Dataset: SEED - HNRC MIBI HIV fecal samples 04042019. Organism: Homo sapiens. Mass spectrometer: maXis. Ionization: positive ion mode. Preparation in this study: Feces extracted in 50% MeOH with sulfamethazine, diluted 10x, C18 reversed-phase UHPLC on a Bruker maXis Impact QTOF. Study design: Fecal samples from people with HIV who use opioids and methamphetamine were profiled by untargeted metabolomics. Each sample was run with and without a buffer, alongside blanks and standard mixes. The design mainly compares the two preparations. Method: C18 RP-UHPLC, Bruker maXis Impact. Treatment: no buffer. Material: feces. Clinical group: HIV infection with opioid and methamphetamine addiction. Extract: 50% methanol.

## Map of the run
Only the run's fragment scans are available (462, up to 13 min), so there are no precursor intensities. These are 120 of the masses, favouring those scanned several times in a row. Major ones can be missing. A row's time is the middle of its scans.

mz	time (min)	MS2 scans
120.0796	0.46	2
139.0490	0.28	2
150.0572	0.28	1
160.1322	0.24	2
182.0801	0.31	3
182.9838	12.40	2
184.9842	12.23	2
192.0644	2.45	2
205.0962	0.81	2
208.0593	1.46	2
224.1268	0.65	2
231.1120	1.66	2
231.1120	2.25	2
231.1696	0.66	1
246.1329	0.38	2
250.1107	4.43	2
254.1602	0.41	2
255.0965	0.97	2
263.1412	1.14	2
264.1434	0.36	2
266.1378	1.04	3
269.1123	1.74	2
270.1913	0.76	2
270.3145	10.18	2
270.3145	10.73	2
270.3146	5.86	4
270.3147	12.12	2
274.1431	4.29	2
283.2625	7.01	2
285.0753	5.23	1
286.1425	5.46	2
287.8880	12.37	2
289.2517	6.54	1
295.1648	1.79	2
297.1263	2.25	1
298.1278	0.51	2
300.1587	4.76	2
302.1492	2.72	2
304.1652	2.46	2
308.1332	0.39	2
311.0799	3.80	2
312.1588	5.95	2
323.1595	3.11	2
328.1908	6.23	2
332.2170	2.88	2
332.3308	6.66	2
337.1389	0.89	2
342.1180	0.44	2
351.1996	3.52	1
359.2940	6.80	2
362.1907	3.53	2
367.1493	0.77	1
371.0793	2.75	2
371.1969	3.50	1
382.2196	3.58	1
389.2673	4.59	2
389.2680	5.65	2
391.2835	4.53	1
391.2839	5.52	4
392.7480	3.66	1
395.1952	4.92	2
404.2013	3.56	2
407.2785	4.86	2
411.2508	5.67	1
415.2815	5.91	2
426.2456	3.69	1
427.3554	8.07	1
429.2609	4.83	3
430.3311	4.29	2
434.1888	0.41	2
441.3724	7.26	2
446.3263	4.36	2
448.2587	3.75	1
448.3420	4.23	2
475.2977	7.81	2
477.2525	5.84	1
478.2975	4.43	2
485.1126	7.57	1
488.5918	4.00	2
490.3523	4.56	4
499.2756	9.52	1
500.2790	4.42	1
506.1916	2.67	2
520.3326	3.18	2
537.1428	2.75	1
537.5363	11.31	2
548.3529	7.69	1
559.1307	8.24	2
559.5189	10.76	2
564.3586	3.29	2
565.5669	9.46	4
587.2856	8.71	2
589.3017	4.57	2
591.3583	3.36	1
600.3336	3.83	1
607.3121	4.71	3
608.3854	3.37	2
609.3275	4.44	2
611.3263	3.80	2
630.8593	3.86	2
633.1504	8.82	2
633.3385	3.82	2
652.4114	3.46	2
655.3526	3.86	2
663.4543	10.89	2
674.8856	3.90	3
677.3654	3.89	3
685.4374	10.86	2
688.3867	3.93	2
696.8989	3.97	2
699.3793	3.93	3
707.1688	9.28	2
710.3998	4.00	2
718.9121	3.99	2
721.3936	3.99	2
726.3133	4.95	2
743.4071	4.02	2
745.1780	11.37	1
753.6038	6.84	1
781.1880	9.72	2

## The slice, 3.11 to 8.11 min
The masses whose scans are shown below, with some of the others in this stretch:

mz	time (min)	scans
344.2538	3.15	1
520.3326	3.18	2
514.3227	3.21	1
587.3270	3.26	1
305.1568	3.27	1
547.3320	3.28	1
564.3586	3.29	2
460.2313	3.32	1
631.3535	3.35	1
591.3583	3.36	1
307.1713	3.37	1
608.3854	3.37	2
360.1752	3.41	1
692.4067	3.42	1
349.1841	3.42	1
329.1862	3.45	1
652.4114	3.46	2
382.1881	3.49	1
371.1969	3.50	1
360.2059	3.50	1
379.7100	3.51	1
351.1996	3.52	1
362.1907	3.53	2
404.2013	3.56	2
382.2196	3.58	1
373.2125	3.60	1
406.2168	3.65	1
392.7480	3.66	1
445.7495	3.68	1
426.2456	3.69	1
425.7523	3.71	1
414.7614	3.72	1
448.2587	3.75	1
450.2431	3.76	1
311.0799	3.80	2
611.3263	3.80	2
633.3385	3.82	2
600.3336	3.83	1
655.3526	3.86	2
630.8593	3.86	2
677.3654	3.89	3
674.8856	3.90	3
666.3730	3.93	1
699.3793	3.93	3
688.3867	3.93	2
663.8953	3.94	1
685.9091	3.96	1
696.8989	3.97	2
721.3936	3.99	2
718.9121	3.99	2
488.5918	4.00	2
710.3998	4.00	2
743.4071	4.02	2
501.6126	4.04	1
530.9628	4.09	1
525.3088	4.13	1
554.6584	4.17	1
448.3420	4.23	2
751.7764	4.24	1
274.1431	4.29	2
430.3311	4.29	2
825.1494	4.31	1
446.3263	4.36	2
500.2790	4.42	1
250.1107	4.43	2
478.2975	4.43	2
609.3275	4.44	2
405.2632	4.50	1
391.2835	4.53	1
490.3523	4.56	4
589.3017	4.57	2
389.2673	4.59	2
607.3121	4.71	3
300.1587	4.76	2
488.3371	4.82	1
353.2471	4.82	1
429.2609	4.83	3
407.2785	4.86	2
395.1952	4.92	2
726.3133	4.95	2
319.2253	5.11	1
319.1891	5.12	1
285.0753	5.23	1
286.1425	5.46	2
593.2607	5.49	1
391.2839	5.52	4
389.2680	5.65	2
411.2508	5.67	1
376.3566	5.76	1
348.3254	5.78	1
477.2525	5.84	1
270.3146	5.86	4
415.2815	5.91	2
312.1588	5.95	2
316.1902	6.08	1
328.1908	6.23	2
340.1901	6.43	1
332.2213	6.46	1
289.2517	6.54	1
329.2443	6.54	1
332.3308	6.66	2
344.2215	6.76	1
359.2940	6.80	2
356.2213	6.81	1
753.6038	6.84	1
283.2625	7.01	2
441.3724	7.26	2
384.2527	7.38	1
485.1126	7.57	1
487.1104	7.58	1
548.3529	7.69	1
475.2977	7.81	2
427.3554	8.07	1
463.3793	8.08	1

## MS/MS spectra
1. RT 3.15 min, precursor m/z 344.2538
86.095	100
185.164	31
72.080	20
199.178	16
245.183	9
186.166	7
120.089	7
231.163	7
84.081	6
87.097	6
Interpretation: Likely formula C17H33N3O4 ([M+H]+, ion C17H34N3O4+). (p = 0.95).
Ranked candidates for C17H33N3O4 [M+H]+:
- Val-Ile-Ile, CCC(C)C(NC(=O)C(NC(=O)C(N)C(C)C)C(C)CC)C(=O)O: 6%
- Val-Ile-Leu, CCC(C)C(NC(=O)C(N)C(C)C)C(=O)NC(CC(C)C)C(=O)O: 4%
- Val-Leu-Ile, CCC(C)C(NC(=O)C(CC(C)C)NC(=O)C(N)C(C)C)C(=O)O: 3%
- something else: 87%
Fragment ions:
- 72.080 = C4H10N+
- 84.081 = C5H10N+
- 86.095 = C5H12N+
- 185.164 = C10H21N2O+
- 199.178 = C11H23N2O+
- 245.183 = C12H25N2O3+ (C5H9NO lost)

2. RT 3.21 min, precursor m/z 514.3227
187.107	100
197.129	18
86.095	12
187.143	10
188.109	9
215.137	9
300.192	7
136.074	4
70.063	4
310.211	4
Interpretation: Ion formula probably C24H44N5O7+. (p = 0.67).
Fragment ions:
- 86.095 = C5H12N+
- 136.074 = C8H10NO+
- 187.107 = C8H15N2O3+
- 187.143 = C9H19N2O2+
- 215.137 = C10H19N2O3+

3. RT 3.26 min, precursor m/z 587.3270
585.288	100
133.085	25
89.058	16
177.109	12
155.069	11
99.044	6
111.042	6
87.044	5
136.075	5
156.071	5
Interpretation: The ion is C26H51O14+. A better scan would help confirm this. Much of the strong signal is not assigned to this ion.

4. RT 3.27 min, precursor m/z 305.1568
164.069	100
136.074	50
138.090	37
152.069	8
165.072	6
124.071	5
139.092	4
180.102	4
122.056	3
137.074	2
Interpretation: The ion is C14H25O7+. Possibly formed in the source.

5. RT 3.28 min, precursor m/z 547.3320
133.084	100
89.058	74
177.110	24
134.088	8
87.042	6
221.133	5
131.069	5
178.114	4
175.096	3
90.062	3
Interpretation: Likely dodecaethylene glycol, OCCOCCOCCOCCOCCOCCOCCOCCOCCOCCOCCOCCO (C24H50O13, [M+H]+). (p = 0.81).
Ranked candidates for C24H50O13 [M+H]+:
- dodecaethylene glycol, OCCOCCOCCOCCOCCOCCOCCOCCOCCOCCOCCOCCO: 81%
- something else: 19%
Fragment ions:
- 89.058 = C4H9O2+ (*CCOCCO)
- 131.069 = C6H11O3+
- 133.084 = C6H13O3+ (*CCOCCOCCO)
- 177.110 = C8H17O4+ (*CCOCCOCCOCCO)

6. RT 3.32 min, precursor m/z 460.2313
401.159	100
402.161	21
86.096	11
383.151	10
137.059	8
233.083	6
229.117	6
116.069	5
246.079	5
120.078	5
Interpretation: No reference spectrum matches. No formula scored well. By mass alone: 116.069 C5H10NO2+, 86.096 C5H12N+.

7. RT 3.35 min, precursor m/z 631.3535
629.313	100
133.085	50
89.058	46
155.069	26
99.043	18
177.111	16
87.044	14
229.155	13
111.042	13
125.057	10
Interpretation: Ion formula probably C28H55O15+. (p = 0.75).
Ranked candidates for C28H54O15 [M+H]+:
- OCCOCCOCCOCCOCCOCCOC1COC2C(OCCOCCOCCOCCOCCO)COC12 (in silico): 5%
- O=C(O)CCCCC(=O)OCCOCCOCCOCCOCCOCCOCCOCCOCCOCCOCCO: 4%
- O=C(CCCCC(=O)OCCOCCOCCOCCOCCOCCO)OCCOCCOCCOCCOCCO (in silico): 3%
- something else: 88%
Fragment ions:
- 87.044 = C4H7O2+
- 89.058 = C4H9O2+
- 99.043 = C5H7O2+
- 133.085 = C6H13O3+
- 155.069 = C8H11O3+
- 177.111 = C8H17O4+
- 229.155 = C16H21O+

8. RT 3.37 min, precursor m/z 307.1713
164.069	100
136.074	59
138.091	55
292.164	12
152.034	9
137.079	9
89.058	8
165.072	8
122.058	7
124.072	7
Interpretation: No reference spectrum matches. No formula scored well. By mass alone: 138.091 C8H12NO+, 89.058 C4H9O2+.

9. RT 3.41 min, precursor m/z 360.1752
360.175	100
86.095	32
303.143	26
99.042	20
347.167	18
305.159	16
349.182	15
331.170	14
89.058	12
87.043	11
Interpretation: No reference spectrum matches. No formula scored well. By mass alone: 89.058 C4H9O2+, 87.043 C4H7O2+, 86.095 C5H12N+.

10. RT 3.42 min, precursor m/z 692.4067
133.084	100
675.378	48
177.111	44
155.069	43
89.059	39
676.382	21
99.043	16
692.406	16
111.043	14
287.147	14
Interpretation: Ion formula probably C30H62NO16+. (p = 0.52).
Fragment ions:
- 89.059 = C4H9O2+
- 99.043 = C5H7O2+
- 111.043 = C6H7O2+
- 133.084 = C6H13O3+
- 155.069 = C8H11O3+
- 177.111 = C8H17O4+
- 287.147 = C14H23O6+
- 675.378 = C30H59O16+ (NH3 lost)
- 692.406 = precursor

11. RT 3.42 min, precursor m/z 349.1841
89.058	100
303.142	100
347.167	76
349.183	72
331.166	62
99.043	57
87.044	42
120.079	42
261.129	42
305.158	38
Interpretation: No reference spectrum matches. No formula scored well. By mass alone: 120.079 C8H10N+, 87.044 C4H7O2+.

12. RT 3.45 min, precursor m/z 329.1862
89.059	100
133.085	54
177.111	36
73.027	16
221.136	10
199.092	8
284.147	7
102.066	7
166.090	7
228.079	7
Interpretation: [M+H]+ of C19H24N2O3; best candidate, uncertain: labetalol, CC(CCc1ccccc1)NCC(O)c1ccc(O)c(C(N)=O)c1. A better scan would help confirm this. (p = 0.51).
Ranked candidates for C19H24N2O3 [M+H]+:
- labetalol, CC(CCc1ccccc1)NCC(O)c1ccc(O)c(C(N)=O)c1: 51%
- something else: 49%
Fragment ions:
- 73.027 = C3H5O2+

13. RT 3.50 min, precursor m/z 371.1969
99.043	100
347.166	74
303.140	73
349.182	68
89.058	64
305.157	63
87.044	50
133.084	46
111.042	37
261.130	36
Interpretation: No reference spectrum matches. No formula scored well. By mass alone: 87.044 C4H7O2+.

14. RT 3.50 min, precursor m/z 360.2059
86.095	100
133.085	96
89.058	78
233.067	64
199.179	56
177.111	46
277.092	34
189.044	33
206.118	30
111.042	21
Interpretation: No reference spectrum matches. No formula scored well. By mass alone: 89.058 C4H9O2+, 86.095 C5H12N+.

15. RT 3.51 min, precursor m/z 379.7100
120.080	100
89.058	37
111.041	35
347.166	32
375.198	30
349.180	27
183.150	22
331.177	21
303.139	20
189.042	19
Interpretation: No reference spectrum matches. No formula scored well. By mass alone: 120.080 C8H10N+, 89.058 C4H9O2+.

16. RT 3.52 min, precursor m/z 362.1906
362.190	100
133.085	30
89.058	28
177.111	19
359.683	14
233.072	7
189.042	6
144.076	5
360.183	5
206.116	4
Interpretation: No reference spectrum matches. No formula scored well. By mass alone: 89.058 C4H9O2+.

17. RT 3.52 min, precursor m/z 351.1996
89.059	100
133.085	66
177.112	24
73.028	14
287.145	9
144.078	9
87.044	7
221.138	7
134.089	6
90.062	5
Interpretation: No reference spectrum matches. No formula scored well. By mass alone: 133.085 C6H13O3+, 89.059 C4H9O2+, 87.044 C4H7O2+, 73.028 C3H5O2+.

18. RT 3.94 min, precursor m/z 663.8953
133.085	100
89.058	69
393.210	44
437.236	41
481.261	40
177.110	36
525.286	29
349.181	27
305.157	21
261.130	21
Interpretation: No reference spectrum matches. No formula scored well. By mass alone: 89.058 C4H9O2+.

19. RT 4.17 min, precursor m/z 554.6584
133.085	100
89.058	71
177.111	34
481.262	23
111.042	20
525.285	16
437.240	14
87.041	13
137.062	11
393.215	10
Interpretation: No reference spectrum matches. No formula scored well. By mass alone: 89.058 C4H9O2+.

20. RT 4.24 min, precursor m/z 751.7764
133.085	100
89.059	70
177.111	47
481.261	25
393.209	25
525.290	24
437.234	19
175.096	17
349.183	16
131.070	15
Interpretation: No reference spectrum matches. No formula scored well. By mass alone: 131.070 C6H11O3+, 89.059 C4H9O2+.

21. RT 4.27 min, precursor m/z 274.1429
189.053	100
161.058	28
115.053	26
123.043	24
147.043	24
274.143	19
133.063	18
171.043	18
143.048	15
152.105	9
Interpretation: The ion is C16H20NO3+. (p = 1.00).
Fragment ions:
- 115.053 = C9H7+
- 123.043 = C7H7O2+
- 133.063 = C9H9O+
- 143.048 = C10H7O+
- 147.043 = C9H7O2+
- 152.105 = C9H14NO+
- 161.058 = C10H9O2+
- 171.043 = C11H7O2+
- 189.053 = C11H9O3+ (C5H11N lost)
- 274.143 = precursor

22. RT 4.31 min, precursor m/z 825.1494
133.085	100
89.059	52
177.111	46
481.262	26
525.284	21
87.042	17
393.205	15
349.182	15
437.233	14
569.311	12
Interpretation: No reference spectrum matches. No formula scored well. By mass alone: 89.059 C4H9O2+, 87.042 C4H7O2+.

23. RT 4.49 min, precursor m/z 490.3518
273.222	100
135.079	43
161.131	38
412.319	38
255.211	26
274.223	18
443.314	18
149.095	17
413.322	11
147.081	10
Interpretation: Likely formula C29H47NO5 ([M+H]+, ion C29H48NO5+).

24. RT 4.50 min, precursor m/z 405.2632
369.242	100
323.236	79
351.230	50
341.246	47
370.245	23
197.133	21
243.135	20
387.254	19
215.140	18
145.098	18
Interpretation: Formula C24H36O5, ion [M+H]+. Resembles 3a-7,12-diketo-cholanic-acid (CC(CCC(=O)O)C1CCC2C3C(=O)CC4CC(O)CCC4(C)C3CC(=O)C12C) but not peak for peak; possibly an isomer.
Fragment ions:
- 215.140 = C15H19O+
- 243.135 = C16H19O2+
- 323.236 = C23H31O+
- 341.246 = C23H33O2+ (CH2O2 + H2O lost)
- 351.230 = C24H31O2+ (3 H2O lost)
- 369.242 = C24H33O3+ (2 H2O lost)

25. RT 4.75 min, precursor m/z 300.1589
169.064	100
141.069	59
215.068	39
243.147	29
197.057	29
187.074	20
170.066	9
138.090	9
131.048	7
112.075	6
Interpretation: The ion is C18H22NO3+. (p = 1.00).
Fragment ions:
- 112.075 = C6H10NO+
- 131.048 = C9H7O+
- 138.090 = C8H12NO+
- 141.069 = C11H9+
- 169.064 = C12H9O+
- 187.074 = C12H11O2+
- 197.057 = C13H9O2+
- 215.068 = C13H11O3+ (C5H11N lost)

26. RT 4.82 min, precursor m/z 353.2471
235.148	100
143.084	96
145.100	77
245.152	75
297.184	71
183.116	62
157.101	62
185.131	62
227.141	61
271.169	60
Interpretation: The ion is C24H33O2+. Possibly formed in the source. (p = 1.00).
Fragment ions:
- 143.084 = C11H11+
- 145.100 = C11H13+
- 157.101 = C12H13+
- 183.116 = C14H15+
- 185.131 = C14H17+
- 227.141 = C16H19O+
- 235.148 = C18H19+
- 245.152 = C16H21O2+
- 271.169 = C18H23O2+ (C6H10 lost)
- 297.184 = C20H25O2+ (C4H8 lost)

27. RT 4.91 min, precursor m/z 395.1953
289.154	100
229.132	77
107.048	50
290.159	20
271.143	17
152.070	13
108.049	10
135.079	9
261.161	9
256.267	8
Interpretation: Likely formula C23H26N2O4 ([M+H]+, ion C23H27N2O4+). (p = 0.96).
Fragment ions:
- 107.048 = C7H7O+
- 135.079 = C9H11O+
- 152.070 = C8H10NO2+
- 229.132 = C14H17N2O+
- 261.161 = C20H21+
- 271.143 = C16H19N2O2+
- 289.154 = C21H21O+

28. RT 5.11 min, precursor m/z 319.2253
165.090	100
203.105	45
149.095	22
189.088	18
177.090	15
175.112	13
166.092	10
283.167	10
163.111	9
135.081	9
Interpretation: The ion is C20H31O3+. (p = 0.99).
Ranked candidates for C20H32O4 [M+H-H2O]+:
- CC1(C(=O)O)CCCC2(C)C3CCC4CC3(CCC12)CC4(O)CO: 22%
- something else: 78%
Fragment ions:
- 149.095 = C10H13O+
- 163.111 = C11H15O+
- 165.090 = C10H13O2+
- 177.090 = C11H13O2+
- 189.088 = C12H13O2+
- 203.105 = C13H15O2+

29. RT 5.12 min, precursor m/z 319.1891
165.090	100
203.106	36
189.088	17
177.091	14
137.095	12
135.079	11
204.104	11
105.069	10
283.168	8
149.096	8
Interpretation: Likely formula C19H26O4 ([M+H]+, ion C19H27O4+). (p = 0.91).
Fragment ions:
- 105.069 = C8H9+
- 135.079 = C9H11O+
- 137.095 = C9H13O+
- 149.096 = C10H13O+
- 165.090 = C10H13O2+
- 189.088 = C12H13O2+
- 203.106 = C13H15O2+
- 283.168 = C19H23O2+ (2 H2O lost)

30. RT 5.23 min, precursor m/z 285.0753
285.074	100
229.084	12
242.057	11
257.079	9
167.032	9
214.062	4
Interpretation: Likely formula C16H12O5 ([M+H]+, ion C16H13O5+). (p = 0.96).
Ranked candidates for C16H12O5 [M+H]+:
- Prunetin, COc1cc(O)c2c(=O)c(-c3ccc(O)cc3)coc2c1: 23%
- 4,5-dihydroxy-7-methoxy-3-phenylchromen-2-one, COc1cc(O)c2c(O)c(-c3ccccc3)c(=O)oc2c1: 4%
- something else: 73%
Fragment ions:
- 167.032 = C8H7O4+
- 229.084 = C14H13O3+ (C2O2 lost)
- 257.079 = C15H13O4+ (CO lost)
- 285.074 = precursor

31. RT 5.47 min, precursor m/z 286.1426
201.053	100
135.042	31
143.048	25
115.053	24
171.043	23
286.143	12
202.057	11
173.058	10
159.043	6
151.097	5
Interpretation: Neutral formula C17H19NO3 ([M+H]+); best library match Piperine, SMILES O=C(C=CC=Cc1ccc2c(c1)OCO2)N1CCCCC1.
Fragment ions:
- 115.053 = C9H7+
- 135.042 = C8H7O2+
- 143.048 = C10H7O+
- 159.043 = C10H7O2+
- 171.043 = C11H7O2+
- 173.058 = C11H9O2+ (*C=CC=Cc1ccc2c(c1)OCO2)
- 201.053 = C12H9O3+ (*C(=O)C=CC=Cc1ccc2c(c1)OCO2)
- 286.143 = precursor

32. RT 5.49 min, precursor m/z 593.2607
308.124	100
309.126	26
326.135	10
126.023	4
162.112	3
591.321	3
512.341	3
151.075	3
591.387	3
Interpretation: Elutes with scan 31, and together they fit one molecule, C17H19NO3, as [M+H]+ there and [2M+Na]+ here. The ion is then C34H38N2NaO6+.

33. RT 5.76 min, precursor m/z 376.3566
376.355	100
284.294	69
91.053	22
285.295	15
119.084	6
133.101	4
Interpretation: Likely formula C25H46NO ([M]+, ion C25H46NO+). (p = 0.74).
Ranked candidates:
- C[N+](C)(CCCCCCCCCCCCCCCCO)Cc1ccccc1 as [M]+ (in silico): 14%
- benzyl-(2-hydroxyhexadecyl)-dimethylazanium, CCCCCCCCCCCCCCC(O)C[N+](C)(C)Cc1ccccc1 as [M]+: 6%
- N-benzyl-N-methylheptadecan-1-amine oxide, CCCCCCCCCCCCCCCCC[N+](C)([O-])Cc1ccccc1 as [M+H]+: 4%
- benzyl-(2-hydroxyethyl)-methyl-pentadecylazanium, CCCCCCCCCCCCCCC[N+](C)(CCO)Cc1ccccc1 as [M]+: 3%
- something else: 73%
Fragment ions:
- 91.053 = C7H7+
- 119.084 = C9H11+
- 133.101 = C10H13+
- 284.294 = C18H38NO+ (C7H8 lost)
- 376.355 = precursor

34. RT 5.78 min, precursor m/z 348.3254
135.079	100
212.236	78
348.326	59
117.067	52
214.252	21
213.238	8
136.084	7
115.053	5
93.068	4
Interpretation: The ion is C23H42NO+. (p = 1.00). Likely class: Benzene and substituted derivatives.
Ranked candidates for C23H42NO [M]+:
- dodecyl-[[2-(1-hydroxyethyl)phenyl]methyl]-dimethylazanium, CCCCCCCCCCCC[N+](C)(C)Cc1ccccc1C(C)O: 15%
- CCCCCCCCCCCC[N+](C)(C)C(C)C(O)c1ccccc1: 5%
- something else: 80%
Fragment ions:
- 115.053 = C9H7+
- 135.079 = C9H11O+
- 212.236 = C14H30N+
- 214.252 = C14H32N+
- 348.326 = precursor

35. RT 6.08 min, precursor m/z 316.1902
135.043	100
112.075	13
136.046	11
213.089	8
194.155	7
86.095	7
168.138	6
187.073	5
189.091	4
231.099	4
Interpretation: Level 3: C19H25NO3 | [M+H]+ | piperettine or isomer | O=C(CCCCC=Cc1ccc2c(c1)OCO2)N1CCCCC1.
Fragment ions:
- 112.075 = C6H10NO+
- 135.043 = C8H7O2+
- 187.073 = C12H11O2+
- 231.099 = C14H15O3+ (C5H11N lost)

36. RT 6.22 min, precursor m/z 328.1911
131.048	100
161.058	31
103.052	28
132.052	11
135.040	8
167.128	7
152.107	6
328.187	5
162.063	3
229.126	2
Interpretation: The ion is C20H26NO3+. (p = 1.00). Likely class: Benzodioxoles.
Fragment ions:
- 103.052 = C8H7+
- 131.048 = C9H7O+
- 161.058 = C10H9O2+
- 328.187 = precursor

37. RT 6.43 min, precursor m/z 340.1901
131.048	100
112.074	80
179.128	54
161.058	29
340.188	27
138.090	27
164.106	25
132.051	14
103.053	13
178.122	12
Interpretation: The ion is C21H26NO3+. (p = 0.99).
Fragment ions:
- 103.053 = C8H7+
- 112.074 = C6H10NO+
- 131.048 = C9H7O+
- 138.090 = C8H12NO+
- 161.058 = C10H9O2+
- 164.106 = C10H14NO+
- 178.122 = C11H16NO+
- 179.128 = C11H17NO+•
- 340.188 = precursor

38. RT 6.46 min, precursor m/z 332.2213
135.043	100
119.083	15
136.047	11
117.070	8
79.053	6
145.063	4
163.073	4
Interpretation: Ion formula probably C20H30NO3+. (p = 0.73).
Fragment ions:
- 79.053 = C6H7+
- 117.070 = C9H9+
- 135.043 = C8H7O2+
- 145.063 = C10H9O+

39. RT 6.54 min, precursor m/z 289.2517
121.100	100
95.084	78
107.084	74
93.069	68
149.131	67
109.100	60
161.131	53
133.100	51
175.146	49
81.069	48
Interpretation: The ion is C20H33O+. (p = 1.00).
Fragment ions:
- 81.069 = C6H9+
- 93.069 = C7H9+
- 95.084 = C7H11+
- 107.084 = C8H11+
- 109.100 = C8H13+
- 121.100 = C9H13+
- 133.100 = C10H13+
- 149.131 = C11H17+
- 161.131 = C12H17+
- 175.146 = C13H19+

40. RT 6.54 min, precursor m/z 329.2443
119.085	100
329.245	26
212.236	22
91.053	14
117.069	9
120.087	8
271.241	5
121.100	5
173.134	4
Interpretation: The ion is C22H33O2+. (p = 0.91).
Fragment ions:
- 91.053 = C7H7+
- 117.069 = C9H9+
- 119.085 = C9H11+
- 121.100 = C9H13+
- 271.241 = C20H31+ (C2H2O2 lost)
- 329.245 = precursor

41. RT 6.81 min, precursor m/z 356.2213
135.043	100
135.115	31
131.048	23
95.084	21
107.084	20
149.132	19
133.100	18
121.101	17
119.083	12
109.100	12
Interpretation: The ion is C22H30NO3+. (p = 1.00).
Fragment ions:
- 95.084 = C7H11+
- 107.084 = C8H11+
- 109.100 = C8H13+
- 119.083 = C9H11+
- 121.101 = C9H13+
- 131.048 = C9H7O+
- 133.100 = C10H13+
- 135.043 = C8H7O2+
- 135.115 = C10H15+
- 149.132 = C11H17+

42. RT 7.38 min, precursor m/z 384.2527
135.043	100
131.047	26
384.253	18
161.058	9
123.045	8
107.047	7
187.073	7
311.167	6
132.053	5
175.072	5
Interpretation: guineensine, C24H33NO3, [M+H]+, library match (level 2). SMILES CC(C)CNC(=O)C=CC=CCCCCCCC=Cc1ccc2c(c1)OCO2 The spectrum does not place double bonds or branches.
Fragment ions:
- 131.047 = C9H7O+
- 135.043 = C8H7O2+
- 161.058 = C10H9O2+
- 187.073 = C12H11O2+
- 384.253 = precursor

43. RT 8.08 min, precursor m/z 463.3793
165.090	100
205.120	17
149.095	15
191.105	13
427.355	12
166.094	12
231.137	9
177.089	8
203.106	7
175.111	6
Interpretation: Likely formula C29H50O4 ([M+H]+, ion C29H51O4+). (p = 0.96). Likely class: Prenol lipids.
Ranked candidates for C29H50O4 [M+H]+:
- Cc1c(C)c2c(c(C)c1O)CCC(C)(CCCC(C)CCCC(C)(O)CCCC(C)(C)O)O2: 22%
- Cc1c(C)c2c(c(C)c1O)CCC(C)(CCCC(C)CC(O)CC(C)CCCC(C)(C)O)O2: 5%
- CC1=C(C)C(=O)C(CCC(C)(O)CCCC(C)CCCC(C)CCCC(C)CO)=C(C)C1=O: 4%
- something else: 69%
Fragment ions:
- 149.095 = C10H13O+
- 165.090 = C10H13O2+
- 175.111 = C12H15O+
- 177.089 = C11H13O2+
- 191.105 = C12H15O2+
- 203.106 = C13H15O2+
- 205.120 = C13H17O2+
- 231.137 = C15H19O2+
- 427.355 = C29H47O2+ (2 H2O lost)

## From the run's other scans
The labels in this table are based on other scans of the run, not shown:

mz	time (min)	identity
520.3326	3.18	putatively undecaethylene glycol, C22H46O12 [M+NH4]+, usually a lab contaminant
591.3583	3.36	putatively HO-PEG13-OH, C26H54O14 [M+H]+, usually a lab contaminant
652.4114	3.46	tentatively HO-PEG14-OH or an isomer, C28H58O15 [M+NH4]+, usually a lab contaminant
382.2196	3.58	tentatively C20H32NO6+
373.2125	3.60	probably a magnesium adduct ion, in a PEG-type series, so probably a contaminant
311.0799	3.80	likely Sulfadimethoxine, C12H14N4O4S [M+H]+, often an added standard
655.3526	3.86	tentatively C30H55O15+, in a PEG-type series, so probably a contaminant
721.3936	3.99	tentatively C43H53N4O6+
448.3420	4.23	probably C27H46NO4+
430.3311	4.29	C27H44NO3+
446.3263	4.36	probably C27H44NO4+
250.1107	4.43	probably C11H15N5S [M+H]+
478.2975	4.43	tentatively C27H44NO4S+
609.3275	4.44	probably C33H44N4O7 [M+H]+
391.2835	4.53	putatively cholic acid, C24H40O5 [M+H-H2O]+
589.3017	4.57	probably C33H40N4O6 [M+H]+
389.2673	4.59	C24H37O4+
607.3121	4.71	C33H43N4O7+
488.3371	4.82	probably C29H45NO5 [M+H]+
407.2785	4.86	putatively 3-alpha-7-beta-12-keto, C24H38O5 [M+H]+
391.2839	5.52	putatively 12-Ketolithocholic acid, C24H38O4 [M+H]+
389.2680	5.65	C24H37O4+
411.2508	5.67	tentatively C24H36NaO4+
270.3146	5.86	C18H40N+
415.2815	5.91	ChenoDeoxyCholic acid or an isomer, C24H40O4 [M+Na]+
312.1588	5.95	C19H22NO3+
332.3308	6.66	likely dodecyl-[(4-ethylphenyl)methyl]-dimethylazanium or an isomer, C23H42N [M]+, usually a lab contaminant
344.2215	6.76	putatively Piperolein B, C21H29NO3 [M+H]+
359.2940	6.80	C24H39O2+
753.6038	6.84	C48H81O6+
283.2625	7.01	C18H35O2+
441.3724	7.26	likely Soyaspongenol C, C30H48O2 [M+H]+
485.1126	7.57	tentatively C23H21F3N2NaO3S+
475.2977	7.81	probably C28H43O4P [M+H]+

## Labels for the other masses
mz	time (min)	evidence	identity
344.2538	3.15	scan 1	probably C17H33N3O4 [M+H]+
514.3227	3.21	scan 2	tentatively C24H44N5O7+
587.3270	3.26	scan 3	probably C26H51O14+ (the spectrum may be mixed)
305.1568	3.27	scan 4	probably C14H25O7+
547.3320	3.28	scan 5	likely dodecaethylene glycol, C24H50O13 [M+H]+, usually a lab contaminant
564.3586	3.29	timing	probably [M+NH4]+ of the molecule that gives 547.3320 (likely dodecaethylene glycol), usually a lab contaminant
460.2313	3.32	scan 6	unknown
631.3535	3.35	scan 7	tentatively C28H55O15+
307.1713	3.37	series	probably a PEG-type polymer or detergent, one of a series 44.026 Da apart in neutral mass
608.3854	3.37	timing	probably [M+NH4]+ of the molecule that gives 591.3583 (putatively HO-PEG13-OH), usually a lab contaminant
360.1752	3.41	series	probably a PEG-type polymer or detergent, one of a series 44.026 Da apart in neutral mass
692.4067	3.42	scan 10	tentatively C30H62NO16+
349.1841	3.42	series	probably a PEG-type polymer or detergent, one of a series 44.026 Da apart in neutral mass
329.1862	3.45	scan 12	tentatively labetalol, C19H24N2O3 [M+H]+
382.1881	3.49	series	probably a PEG-type polymer or detergent, one of a series 44.026 Da apart in neutral mass
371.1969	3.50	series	probably a PEG-type polymer or detergent, one of a series 44.026 Da apart in neutral mass
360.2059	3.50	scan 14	unknown
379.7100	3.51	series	probably a PEG-type polymer or detergent, one of a series 44.026 Da apart in neutral mass
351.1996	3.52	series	probably a PEG-type polymer or detergent, one of a series 44.026 Da apart in neutral mass
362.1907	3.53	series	probably a PEG-type polymer or detergent, one of a series 44.026 Da apart in neutral mass
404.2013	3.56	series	probably a PEG-type polymer or detergent, one of a series 44.026 Da apart in neutral mass
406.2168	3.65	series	probably a PEG-type polymer or detergent, one of a series 44.026 Da apart in neutral mass
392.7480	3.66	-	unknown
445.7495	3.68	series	probably a PEG-type polymer or detergent, one of a series 44.026 Da apart in neutral mass
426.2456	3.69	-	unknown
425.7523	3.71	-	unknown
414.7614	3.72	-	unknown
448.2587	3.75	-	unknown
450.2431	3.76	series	probably a PEG-type polymer or detergent, one of a series 44.026 Da apart in neutral mass
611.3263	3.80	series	probably a PEG-type polymer or detergent, one of a series 44.026 Da apart in neutral mass
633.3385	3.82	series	probably a PEG-type polymer or detergent, one of a series 44.026 Da apart in neutral mass
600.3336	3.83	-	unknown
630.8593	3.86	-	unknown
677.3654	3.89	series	probably a PEG-type polymer or detergent, one of a series 44.026 Da apart in neutral mass
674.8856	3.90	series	probably a PEG-type polymer or detergent, one of a series 44.026 Da apart in neutral mass
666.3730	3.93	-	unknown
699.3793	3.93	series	probably a PEG-type polymer or detergent, one of a series 44.026 Da apart in neutral mass
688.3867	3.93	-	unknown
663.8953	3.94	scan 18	unknown
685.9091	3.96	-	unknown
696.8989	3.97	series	probably a PEG-type polymer or detergent, one of a series 44.026 Da apart in neutral mass
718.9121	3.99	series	probably a PEG-type polymer or detergent, one of a series 44.026 Da apart in neutral mass
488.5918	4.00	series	probably a PEG-type polymer or detergent, one of a series 44.026 Da apart in neutral mass
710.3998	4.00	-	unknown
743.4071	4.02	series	probably a PEG-type polymer or detergent, one of a series 44.026 Da apart in neutral mass
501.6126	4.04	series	probably a PEG-type polymer or detergent, one of a series 44.026 Da apart in neutral mass
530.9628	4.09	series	probably a PEG-type polymer or detergent, one of a series 44.026 Da apart in neutral mass
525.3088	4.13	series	probably a PEG-type polymer or detergent, one of a series 44.026 Da apart in neutral mass
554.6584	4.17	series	probably a PEG-type polymer or detergent, one of a series 44.026 Da apart in neutral mass
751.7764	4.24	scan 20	unknown
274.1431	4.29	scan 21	C16H20NO3+
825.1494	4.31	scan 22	unknown
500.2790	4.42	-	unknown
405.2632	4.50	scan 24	tentatively 3a-7,12-diketo-cholanic-acid or an isomer, C24H36O5 [M+H]+
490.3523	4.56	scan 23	probably C29H47NO5 [M+H]+
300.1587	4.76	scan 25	C18H22NO3+
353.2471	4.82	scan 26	C24H33O2+
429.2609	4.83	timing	probably [M+Na]+ of the molecule that gives 407.2785 (putatively 3-alpha-7-beta-12-keto)
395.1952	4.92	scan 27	probably C23H26N2O4 [M+H]+
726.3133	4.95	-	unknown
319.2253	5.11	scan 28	C20H31O3+
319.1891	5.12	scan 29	probably C19H26O4 [M+H]+
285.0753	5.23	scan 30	probably C16H12O5 [M+H]+
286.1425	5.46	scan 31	putatively Piperine, C17H19NO3 [M+H]+
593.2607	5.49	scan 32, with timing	probably [2M+Na]+ of the molecule that gives 286.1425 (putatively Piperine)
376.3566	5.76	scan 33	probably C25H46NO [M]+
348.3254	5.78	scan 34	C23H42NO+
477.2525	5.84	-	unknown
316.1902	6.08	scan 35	tentatively piperettine or an isomer, C19H25NO3 [M+H]+
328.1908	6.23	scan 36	C20H26NO3+
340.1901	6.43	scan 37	C21H26NO3+
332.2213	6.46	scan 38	tentatively C20H30NO3+
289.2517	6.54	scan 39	C20H33O+
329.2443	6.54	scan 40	C22H33O2+
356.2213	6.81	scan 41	C22H30NO3+
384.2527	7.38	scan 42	putatively guineensine or an isomer, C24H33NO3 [M+H]+
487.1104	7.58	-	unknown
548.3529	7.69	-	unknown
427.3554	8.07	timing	probably [M+H-2H2O]+ of the molecule that gives 463.3793 (C29H50O4)
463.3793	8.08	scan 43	probably C29H50O4 [M+H]+

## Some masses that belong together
- At 3.28 min, 2 masses probably come from one molecule, likely dodecaethylene glycol (C24H50O13), usually a lab contaminant: 547.3320 [M+H]+ and 564.3586 [M+NH4]+.
- At 3.36 min, 2 masses probably come from one molecule, putatively HO-PEG13-OH (C26H54O14), usually a lab contaminant: 591.3583 [M+H]+ and 608.3854 [M+NH4]+.
- At 4.86 min, 2 masses probably come from one molecule, putatively 3-alpha-7-beta-12-keto (C24H38O5): 407.2785 [M+H]+ and 429.2609 [M+Na]+.
- At 5.46 min, 2 masses probably come from one molecule, putatively Piperine (C17H19NO3): 286.1425 [M+H]+ and 593.2607 [2M+Na]+.
- At 8.08 min, 2 masses probably come from one molecule, C29H50O4: 463.3793 [M+H]+ and 427.3554 [M+H-2H2O]+.